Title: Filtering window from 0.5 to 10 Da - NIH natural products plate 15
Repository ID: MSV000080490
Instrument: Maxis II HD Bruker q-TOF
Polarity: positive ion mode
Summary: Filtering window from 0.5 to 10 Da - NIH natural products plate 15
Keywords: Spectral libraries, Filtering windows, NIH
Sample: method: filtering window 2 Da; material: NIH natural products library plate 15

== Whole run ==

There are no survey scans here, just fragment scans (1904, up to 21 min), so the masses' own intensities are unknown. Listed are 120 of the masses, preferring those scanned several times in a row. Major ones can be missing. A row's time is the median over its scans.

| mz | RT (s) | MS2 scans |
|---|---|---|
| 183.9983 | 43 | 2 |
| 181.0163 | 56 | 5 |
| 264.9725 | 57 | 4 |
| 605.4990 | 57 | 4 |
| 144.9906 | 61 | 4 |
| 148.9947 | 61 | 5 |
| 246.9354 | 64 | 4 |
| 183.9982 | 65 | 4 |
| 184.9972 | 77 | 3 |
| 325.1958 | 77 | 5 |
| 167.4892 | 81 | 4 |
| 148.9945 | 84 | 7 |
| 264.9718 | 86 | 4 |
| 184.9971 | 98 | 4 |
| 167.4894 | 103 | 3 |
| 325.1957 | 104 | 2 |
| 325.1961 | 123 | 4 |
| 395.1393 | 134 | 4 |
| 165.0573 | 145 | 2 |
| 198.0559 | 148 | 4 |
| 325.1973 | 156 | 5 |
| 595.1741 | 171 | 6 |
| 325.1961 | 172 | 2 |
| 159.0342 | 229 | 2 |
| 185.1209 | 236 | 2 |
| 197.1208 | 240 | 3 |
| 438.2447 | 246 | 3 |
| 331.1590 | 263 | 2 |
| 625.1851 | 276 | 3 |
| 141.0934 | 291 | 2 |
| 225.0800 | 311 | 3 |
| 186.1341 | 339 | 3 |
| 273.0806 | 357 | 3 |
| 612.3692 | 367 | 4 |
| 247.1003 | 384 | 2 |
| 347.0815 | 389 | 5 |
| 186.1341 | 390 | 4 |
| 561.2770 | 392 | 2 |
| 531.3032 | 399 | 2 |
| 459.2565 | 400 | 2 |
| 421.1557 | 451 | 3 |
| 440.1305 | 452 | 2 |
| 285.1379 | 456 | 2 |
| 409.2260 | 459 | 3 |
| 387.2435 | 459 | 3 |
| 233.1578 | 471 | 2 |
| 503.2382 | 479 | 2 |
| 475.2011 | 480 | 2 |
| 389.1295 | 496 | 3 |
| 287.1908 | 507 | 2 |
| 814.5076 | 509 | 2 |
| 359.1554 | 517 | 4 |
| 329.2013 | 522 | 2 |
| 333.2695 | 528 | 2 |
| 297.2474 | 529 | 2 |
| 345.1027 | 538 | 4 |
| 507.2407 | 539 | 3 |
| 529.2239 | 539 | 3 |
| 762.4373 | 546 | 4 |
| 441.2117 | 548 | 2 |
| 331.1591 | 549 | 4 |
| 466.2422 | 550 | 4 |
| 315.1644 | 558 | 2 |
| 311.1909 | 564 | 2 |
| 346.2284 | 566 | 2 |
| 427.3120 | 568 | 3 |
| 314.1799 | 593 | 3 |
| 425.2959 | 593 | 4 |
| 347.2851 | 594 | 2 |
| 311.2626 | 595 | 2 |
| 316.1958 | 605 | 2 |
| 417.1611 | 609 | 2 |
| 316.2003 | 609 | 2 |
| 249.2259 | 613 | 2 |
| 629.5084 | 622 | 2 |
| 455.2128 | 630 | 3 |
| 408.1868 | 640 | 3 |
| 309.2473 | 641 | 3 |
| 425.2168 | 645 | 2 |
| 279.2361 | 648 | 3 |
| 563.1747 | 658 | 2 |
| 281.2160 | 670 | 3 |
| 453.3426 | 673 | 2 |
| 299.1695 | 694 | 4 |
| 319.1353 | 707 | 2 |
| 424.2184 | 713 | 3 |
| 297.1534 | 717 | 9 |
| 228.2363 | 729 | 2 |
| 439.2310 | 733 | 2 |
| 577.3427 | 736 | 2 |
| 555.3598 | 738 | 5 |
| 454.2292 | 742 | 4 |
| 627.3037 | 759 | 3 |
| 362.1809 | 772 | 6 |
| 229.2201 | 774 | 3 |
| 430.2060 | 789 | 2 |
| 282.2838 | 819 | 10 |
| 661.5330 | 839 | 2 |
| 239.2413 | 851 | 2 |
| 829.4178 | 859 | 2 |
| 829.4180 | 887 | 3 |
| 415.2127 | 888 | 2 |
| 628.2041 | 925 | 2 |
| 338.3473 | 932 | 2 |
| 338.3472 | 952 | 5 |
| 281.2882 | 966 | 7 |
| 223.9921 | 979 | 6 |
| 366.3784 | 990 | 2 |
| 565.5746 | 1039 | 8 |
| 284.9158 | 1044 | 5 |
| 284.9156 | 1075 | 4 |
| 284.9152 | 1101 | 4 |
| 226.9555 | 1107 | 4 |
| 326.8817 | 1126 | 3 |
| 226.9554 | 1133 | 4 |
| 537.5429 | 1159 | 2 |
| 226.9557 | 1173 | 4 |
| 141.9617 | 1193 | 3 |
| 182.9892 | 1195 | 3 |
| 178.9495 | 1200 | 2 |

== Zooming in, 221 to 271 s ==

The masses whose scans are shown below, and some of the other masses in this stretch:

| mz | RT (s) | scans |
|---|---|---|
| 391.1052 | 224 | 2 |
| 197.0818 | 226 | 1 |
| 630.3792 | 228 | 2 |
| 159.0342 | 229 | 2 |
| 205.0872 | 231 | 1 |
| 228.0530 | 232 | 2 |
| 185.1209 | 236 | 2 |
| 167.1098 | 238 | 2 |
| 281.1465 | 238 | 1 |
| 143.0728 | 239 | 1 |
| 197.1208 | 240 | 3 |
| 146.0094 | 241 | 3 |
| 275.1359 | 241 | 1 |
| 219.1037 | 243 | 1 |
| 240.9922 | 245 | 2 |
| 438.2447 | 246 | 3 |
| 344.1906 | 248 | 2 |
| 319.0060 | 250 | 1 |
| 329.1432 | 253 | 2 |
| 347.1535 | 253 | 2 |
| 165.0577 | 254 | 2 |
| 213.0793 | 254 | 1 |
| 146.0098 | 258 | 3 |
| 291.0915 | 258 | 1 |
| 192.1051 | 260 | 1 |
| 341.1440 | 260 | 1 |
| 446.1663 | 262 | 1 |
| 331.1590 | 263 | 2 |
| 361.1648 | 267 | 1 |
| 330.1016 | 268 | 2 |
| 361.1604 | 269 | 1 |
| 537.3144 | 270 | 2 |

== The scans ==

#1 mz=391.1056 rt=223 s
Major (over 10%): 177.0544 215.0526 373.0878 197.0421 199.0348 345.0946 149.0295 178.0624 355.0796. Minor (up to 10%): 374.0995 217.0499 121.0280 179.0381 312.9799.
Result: Tentatively 3-O-Feruloylquinic acid, COc1cc(C=CC(=O)OC2CC(O)(C(=O)O)CC(O)C2O)ccc1O or a related isomer (C17H20O9, [M+Na]+).
Peak assignments: 373.0878: C17H18NaO8+ (loss of H2O); 345.0946: C16H18NaO7+ (loss of CH2O2); 217.0499: C12H9O4+; 215.0526: C7H12NaO6+; 197.0421: C7H10NaO5+; 177.0544: C10H9O3+; 121.0280: C7H5O2+

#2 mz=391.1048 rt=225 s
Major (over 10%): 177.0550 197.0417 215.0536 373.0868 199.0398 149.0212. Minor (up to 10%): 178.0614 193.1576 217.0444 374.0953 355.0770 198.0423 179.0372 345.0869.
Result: Tentatively 3-O-Feruloylquinic acid, COc1cc(C=CC(=O)OC2CC(O)(C(=O)O)CC(O)C2O)ccc1O or a related isomer (C17H20O9, [M+Na]+).
Peak assignments: 215.0536: C7H12NaO6+; 199.0398: C12H7O3+; 197.0417: C7H10NaO5+; 177.0550: C10H9O3+; 149.0212: C6H6NaO3+

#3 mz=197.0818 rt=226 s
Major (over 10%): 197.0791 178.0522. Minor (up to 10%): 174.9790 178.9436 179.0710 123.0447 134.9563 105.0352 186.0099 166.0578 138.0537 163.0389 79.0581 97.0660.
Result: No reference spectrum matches. Formula: undetermined. Precursor loses H2O to 179.0710. Fragments with one fitting formula: 97.0660 C6H9O+.

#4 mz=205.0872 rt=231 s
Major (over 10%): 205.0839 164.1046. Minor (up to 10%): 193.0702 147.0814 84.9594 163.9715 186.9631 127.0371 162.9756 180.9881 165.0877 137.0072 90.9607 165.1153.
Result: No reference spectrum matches. Formula: undetermined.

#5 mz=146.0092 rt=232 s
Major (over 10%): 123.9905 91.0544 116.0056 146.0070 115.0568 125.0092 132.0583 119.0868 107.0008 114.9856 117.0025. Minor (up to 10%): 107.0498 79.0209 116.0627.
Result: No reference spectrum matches. Formula: undetermined.

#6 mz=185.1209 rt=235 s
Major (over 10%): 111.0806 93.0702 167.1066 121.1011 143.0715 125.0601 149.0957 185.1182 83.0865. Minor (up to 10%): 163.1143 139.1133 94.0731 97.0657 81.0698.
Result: Likely formula C10H16O3 ([M+H]+, ion C10H17O3+).
Peak assignments: 185.1182: C10H17O3+ (precursor); 167.1066: C10H15O2+ (loss of H2O); 149.0957: C10H13O+ (loss of 2 H2O); 143.0715: C7H11O3+ (loss of C3H6); 139.1133: C9H15O+ (loss of CH2O2); 125.0601: C7H9O2+ (loss of C3H8O); 121.1011: C9H13+ (loss of CH2O2 + H2O); 111.0806: C7H11O+ (loss of C3H6O2); 97.0657: C6H9O+ (loss of C4H8O2); 93.0702: C7H9+ (loss of C3H8O3); 83.0865: C6H11+; 81.0698: C6H9+

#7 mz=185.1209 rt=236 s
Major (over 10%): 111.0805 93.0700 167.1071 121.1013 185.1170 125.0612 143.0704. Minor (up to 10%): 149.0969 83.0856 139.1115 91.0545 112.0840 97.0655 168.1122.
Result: Likely formula C10H16O3 ([M+H]+, ion C10H17O3+).
Peak assignments: 185.1170: C10H17O3+ (precursor); 167.1071: C10H15O2+ (loss of H2O); 149.0969: C10H13O+ (loss of 2 H2O); 143.0704: C7H11O3+ (loss of C3H6); 139.1115: C9H15O+ (loss of CH2O2); 125.0612: C7H9O2+ (loss of C3H8O); 121.1013: C9H13+ (loss of CH2O2 + H2O); 111.0805: C7H11O+ (loss of C3H6O2); 97.0655: C6H9O+ (loss of C4H8O2); 93.0700: C7H9+ (loss of C3H8O3); 91.0545: C7H7+; 83.0856: C6H11+

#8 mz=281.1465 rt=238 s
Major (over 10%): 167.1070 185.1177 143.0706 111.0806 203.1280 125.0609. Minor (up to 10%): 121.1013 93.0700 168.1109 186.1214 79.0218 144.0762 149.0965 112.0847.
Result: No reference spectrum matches. Formula: undetermined. Fragments with one fitting formula: 125.0609 C7H9O2+, 121.1013 C9H13+, 93.0700 C7H9+.

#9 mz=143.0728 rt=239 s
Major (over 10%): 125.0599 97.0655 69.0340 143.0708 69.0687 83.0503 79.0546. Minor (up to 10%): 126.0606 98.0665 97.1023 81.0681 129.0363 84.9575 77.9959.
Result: Likely formula C7H10O3 ([M+H]+, ion C7H11O3+).
Peak assignments: 143.0708: C7H11O3+ (precursor); 125.0599: C7H9O2+ (loss of H2O); 97.0655: C6H9O+ (loss of CH2O2); 83.0503: C5H7O+ (loss of C2H4O2); 79.0546: C6H7+ (loss of CH2O2 + H2O); 69.0340: C4H5O+ (loss of C3H6O2)

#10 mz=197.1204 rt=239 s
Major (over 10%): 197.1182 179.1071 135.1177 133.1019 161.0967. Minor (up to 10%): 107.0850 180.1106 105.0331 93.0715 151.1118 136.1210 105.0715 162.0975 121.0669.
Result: Likely Loliolide, CC1(C)CC(O)CC2(C)OC(=O)C=C12 (C11H16O3, [M+H]+).
Ranked candidates for C11H16O3 [M+H]+: Loliolide, CC1(C)CC(O)CC2(C)OC(=O)C=C12: 0.84; other: 0.16
Peak assignments: 197.1182: C11H17O3+ (precursor); 179.1071: C11H15O2+ (loss of H2O); 161.0967: C11H13O+ (loss of 2 H2O); 151.1118: C10H15O+ (loss of CH2O2); 135.1177: C10H15+ (loss of CH2O3); 133.1019: C10H13+ (loss of CH2O2 + H2O); 107.0850: C8H11+ (loss of C3H6O3); 105.0331: C7H5O+

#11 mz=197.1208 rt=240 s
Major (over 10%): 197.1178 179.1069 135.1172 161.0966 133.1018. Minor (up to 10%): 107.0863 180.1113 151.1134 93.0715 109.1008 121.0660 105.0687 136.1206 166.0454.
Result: Likely formula C11H16O3 ([M+H]+, ion C11H17O3+).
Ranked candidates for C11H16O3 [M+H]+: Loliolide, CC1(C)CC(O)CC2(C)OC(=O)C=C12: 0.29; other: 0.71
Peak assignments: 197.1178: C11H17O3+ (precursor); 179.1069: C11H15O2+ (loss of H2O); 161.0966: C11H13O+ (loss of 2 H2O); 151.1134: C10H15O+ (loss of CH2O2); 135.1172: C10H15+ (loss of CH2O3); 133.1018: C10H13+ (loss of CH2O2 + H2O); 107.0863: C8H11+ (loss of C3H6O3)

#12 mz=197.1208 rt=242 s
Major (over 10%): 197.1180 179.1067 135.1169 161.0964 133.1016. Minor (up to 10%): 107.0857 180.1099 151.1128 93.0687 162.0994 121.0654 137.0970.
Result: Likely formula C11H16O3 ([M+H]+, ion C11H17O3+).
Ranked candidates for C11H16O3 [M+H]+: Loliolide, CC1(C)CC(O)CC2(C)OC(=O)C=C12: 0.29; other: 0.71
Peak assignments: 197.1180: C11H17O3+ (precursor); 179.1067: C11H15O2+ (loss of H2O); 161.0964: C11H13O+ (loss of 2 H2O); 151.1128: C10H15O+ (loss of CH2O2); 135.1169: C10H15+ (loss of CH2O3); 133.1016: C10H13+ (loss of CH2O2 + H2O); 107.0857: C8H11+ (loss of C3H6O3)

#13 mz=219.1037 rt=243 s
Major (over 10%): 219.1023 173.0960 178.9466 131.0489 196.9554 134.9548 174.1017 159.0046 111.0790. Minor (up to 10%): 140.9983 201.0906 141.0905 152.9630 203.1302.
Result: Comes out with scan 10, and together they fit one molecule, C11H16O3, as [M+H]+ there and [M+Na]+ here. Going by this scan only: Likely formula C13H14O3 ([M+H]+, ion C13H15O3+).

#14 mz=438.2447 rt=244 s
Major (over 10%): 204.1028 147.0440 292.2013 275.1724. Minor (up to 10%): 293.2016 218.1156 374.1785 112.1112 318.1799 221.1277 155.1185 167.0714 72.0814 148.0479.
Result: [M+H]+ of C25H31N3O4; best candidate, uncertain: Dicoumaroyl Spermidine, O=C(C=Cc1ccc(O)cc1)NCCCCNCCCNC(=O)C=Cc1ccc(O)cc1.
Ranked candidates for C25H31N3O4 [M+H]+: Dicoumaroyl Spermidine, O=C(C=Cc1ccc(O)cc1)NCCCCNCCCNC(=O)C=Cc1ccc(O)cc1: 0.51; O=C1CC(c2ccc(O)cc2)NCCCN(C(=O)C=Cc2ccc(O)cc2)CCCCN1: 0.09; O=C1CC(c2ccc(O)cc2)NCCCCN(C(=O)C=Cc2ccc(O)cc2)CCCN1 (in silico): 0.03; other: 0.37
Peak assignments: 374.1785: C24H24NO3+; 293.2016: C20H25N2+; 292.2013: C16H26N3O2+; 218.1156: C8H16N3O4+; 204.1028: C12H14NO2+; 147.0440: C9H7O2+

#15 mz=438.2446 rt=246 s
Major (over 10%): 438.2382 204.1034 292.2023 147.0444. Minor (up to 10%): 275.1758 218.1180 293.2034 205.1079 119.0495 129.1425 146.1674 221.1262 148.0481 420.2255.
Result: Likely Dicoumaroyl Spermidine, O=C(C=Cc1ccc(O)cc1)NCCCCNCCCNC(=O)C=Cc1ccc(O)cc1 (C25H31N3O4, [M+H]+).
Ranked candidates for C25H31N3O4 [M+H]+: Dicoumaroyl Spermidine, O=C(C=Cc1ccc(O)cc1)NCCCCNCCCNC(=O)C=Cc1ccc(O)cc1: 0.78; O=C1CC(c2ccc(O)cc2)NCCCN(C(=O)C=Cc2ccc(O)cc2)CCCCN1: 0.07; other: 0.15
Peak assignments: 438.2382: C25H32N3O4+ (precursor); 292.2023: C16H26N3O2+; 275.1758: C16H23N2O2+; 218.1180: C13H16NO2+ (piece *CCCCNC(=O)C=Cc1ccc(O)cc1); 204.1034: C12H14NO2+ (piece *CCCNC(=O)C=Cc1ccc(O)cc1); 147.0444: C9H7O2+ coumaroyl acylium; 119.0495: C8H7O+ (piece *C=Cc1ccc(O)cc1)

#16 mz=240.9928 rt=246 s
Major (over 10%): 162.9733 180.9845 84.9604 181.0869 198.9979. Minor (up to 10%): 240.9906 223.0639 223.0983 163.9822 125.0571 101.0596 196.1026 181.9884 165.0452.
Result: Reads as inorganic or metal-containing ion.

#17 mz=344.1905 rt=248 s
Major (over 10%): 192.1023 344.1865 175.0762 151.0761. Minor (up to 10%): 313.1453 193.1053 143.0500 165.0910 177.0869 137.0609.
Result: Best ion formula, uncertain: C20H26NO4+.
Peak assignments: 344.1865: C20H26NO4+ (precursor); 313.1453: C19H21O4+ (loss of CH5N); 192.1023: C11H14NO2+; 175.0762: C11H11O2+; 151.0761: C9H11O2+

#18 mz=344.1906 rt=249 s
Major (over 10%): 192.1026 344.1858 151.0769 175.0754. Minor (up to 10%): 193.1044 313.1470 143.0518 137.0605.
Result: Best ion formula, uncertain: C20H26NO4+.
Peak assignments: 344.1858: C20H26NO4+ (precursor); 192.1026: C11H14NO2+; 175.0754: C11H11O2+; 151.0769: C9H11O2+

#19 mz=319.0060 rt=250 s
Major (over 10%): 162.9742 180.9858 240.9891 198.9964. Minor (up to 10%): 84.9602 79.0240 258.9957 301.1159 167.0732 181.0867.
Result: Reads as inorganic or metal-containing ion.

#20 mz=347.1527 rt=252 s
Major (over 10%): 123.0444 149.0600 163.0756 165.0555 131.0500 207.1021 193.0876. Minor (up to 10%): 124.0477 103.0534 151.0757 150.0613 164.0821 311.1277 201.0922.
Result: Best ion formula, uncertain: C19H23O6+. This scan alone may not settle the call.
Ranked candidates for C19H22O6 [M+H]+: Hirsutanonol, O=C(CCc1ccc(O)c(O)c1)CC(O)CCc1ccc(O)c(O)c1: 0.15; 1,7-bis(3,4-dihydroxyphenyl)-6-hydroxyheptan-3-one, O=C(CCc1ccc(O)c(O)c1)CCC(O)Cc1ccc(O)c(O)c1: 0.13; other: 0.72
Peak assignments: 207.1021: C12H15O3+; 193.0876: C11H13O3+; 165.0555: C9H9O3+; 163.0756: C10H11O2+; 151.0757: C9H11O2+; 149.0600: C9H9O2+; 131.0500: C9H7O+; 123.0444: C7H7O2+; 103.0534: C8H7+

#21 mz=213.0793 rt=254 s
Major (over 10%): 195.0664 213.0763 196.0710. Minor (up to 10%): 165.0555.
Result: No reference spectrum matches. Formula candidates: C11H9N4O+ 0.15.

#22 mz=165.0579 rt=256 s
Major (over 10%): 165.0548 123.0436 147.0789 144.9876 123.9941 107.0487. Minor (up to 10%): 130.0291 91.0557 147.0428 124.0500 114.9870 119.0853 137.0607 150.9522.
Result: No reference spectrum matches. Formula: undetermined. Precursor loses C2H2O3 to 91.0557. Fragments with one fitting formula: 91.0557 C7H7+.

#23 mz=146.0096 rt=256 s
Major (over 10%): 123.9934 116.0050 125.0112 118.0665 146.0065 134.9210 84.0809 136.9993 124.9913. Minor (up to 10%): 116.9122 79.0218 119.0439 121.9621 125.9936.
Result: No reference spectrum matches. Formula: undetermined.

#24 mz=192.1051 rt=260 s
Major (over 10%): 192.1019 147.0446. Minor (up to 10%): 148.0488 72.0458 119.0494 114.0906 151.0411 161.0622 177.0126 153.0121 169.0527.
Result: Best ion formula, uncertain: C11H14NO2+.
Peak assignments: 192.1019: C11H14NO2+ (precursor); 147.0446: C9H7O2+ (loss of C2H7N); 119.0494: C8H7O+ (loss of C3H7NO); 72.0458: C3H6NO+

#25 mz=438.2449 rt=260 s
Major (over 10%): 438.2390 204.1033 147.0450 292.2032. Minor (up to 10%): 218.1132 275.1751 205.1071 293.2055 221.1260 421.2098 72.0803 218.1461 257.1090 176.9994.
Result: Likely Dicoumaroyl Spermidine, O=C(C=Cc1ccc(O)cc1)NCCCCNCCCNC(=O)C=Cc1ccc(O)cc1 (C25H31N3O4, [M+H]+).
Ranked candidates for C25H31N3O4 [M+H]+: Dicoumaroyl Spermidine, O=C(C=Cc1ccc(O)cc1)NCCCCNCCCNC(=O)C=Cc1ccc(O)cc1: 0.75; O=C1CC(c2ccc(O)cc2)NCCCN(C(=O)C=Cc2ccc(O)cc2)CCCCN1: 0.07; other: 0.18
Peak assignments: 438.2390: C25H32N3O4+ (precursor); 421.2098: C25H29N2O4+ (loss of NH3); 292.2032: C16H26N3O2+; 275.1751: C16H23N2O2+; 218.1132: C8H16N3O4+; 204.1033: C12H14NO2+ (piece *CCCNC(=O)C=Cc1ccc(O)cc1); 147.0450: C9H7O2+ coumaroyl acylium; 72.0803: C4H10N+

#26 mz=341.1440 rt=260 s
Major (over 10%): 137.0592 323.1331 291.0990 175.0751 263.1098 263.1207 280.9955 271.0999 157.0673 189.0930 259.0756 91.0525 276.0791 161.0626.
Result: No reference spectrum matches. Formula: undetermined. Precursor loses H2O to 323.1331.

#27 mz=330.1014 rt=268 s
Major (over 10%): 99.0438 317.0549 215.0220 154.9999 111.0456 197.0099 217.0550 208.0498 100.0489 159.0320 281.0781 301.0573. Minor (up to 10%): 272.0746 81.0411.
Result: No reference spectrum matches. Formula: undetermined. Fragments with one fitting formula: 111.0456 C6H7O2+.

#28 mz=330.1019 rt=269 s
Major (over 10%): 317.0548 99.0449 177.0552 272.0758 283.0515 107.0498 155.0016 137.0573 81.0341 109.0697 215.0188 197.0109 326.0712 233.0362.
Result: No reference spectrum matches. Formula: undetermined. Fragments with one fitting formula: 99.0449 C5H7O2+.

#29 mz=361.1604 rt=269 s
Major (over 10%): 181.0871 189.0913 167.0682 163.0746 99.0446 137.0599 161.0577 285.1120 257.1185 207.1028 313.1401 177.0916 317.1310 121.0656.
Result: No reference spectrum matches. Formula candidates: C13H26N2NaO8+ 0.14.

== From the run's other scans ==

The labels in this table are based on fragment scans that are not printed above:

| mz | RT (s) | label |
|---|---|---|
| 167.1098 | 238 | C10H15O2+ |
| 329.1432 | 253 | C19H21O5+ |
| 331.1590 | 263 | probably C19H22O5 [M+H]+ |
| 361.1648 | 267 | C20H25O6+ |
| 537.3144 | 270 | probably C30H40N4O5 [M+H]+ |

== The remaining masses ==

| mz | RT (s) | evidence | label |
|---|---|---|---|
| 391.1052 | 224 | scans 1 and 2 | tentatively 3-O-Feruloylquinic acid or an isomer, C17H20O9 [M+Na]+ |
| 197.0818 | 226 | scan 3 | unknown |
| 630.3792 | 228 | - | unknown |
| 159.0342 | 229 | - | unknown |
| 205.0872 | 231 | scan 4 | unknown |
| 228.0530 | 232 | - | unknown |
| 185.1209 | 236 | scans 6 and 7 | probably C10H16O3 [M+H]+ |
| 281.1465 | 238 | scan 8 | unknown |
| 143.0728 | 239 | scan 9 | probably C7H10O3 [M+H]+ |
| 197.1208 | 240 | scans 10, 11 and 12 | likely Loliolide, C11H16O3 [M+H]+ |
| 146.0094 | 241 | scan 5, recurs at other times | unknown (perhaps background, or a peak's tail) |
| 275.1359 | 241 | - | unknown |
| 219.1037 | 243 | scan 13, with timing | probably C13H14O3 [M+H]+, though it may just be [M+Na]+ of the molecule that gives 197.1208 (likely Loliolide) |
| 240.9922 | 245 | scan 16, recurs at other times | probably an inorganic or metal-containing ion (perhaps background, or a peak's tail) |
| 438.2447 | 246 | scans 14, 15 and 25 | likely Dicoumaroyl Spermidine, C25H31N3O4 [M+H]+ |
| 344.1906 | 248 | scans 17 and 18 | tentatively C20H26NO4+ |
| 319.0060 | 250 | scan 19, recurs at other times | probably an inorganic or metal-containing ion (perhaps background, or a peak's tail) |
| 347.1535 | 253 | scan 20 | tentatively C19H23O6+ |
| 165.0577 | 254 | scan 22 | unknown |
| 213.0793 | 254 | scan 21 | unknown |
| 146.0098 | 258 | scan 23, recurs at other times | unknown (perhaps background, or a peak's tail) |
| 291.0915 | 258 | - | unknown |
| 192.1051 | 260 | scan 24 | tentatively C11H14NO2+ |
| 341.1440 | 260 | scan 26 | unknown |
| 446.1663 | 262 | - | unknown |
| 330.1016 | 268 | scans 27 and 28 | unknown |
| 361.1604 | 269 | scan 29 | unknown |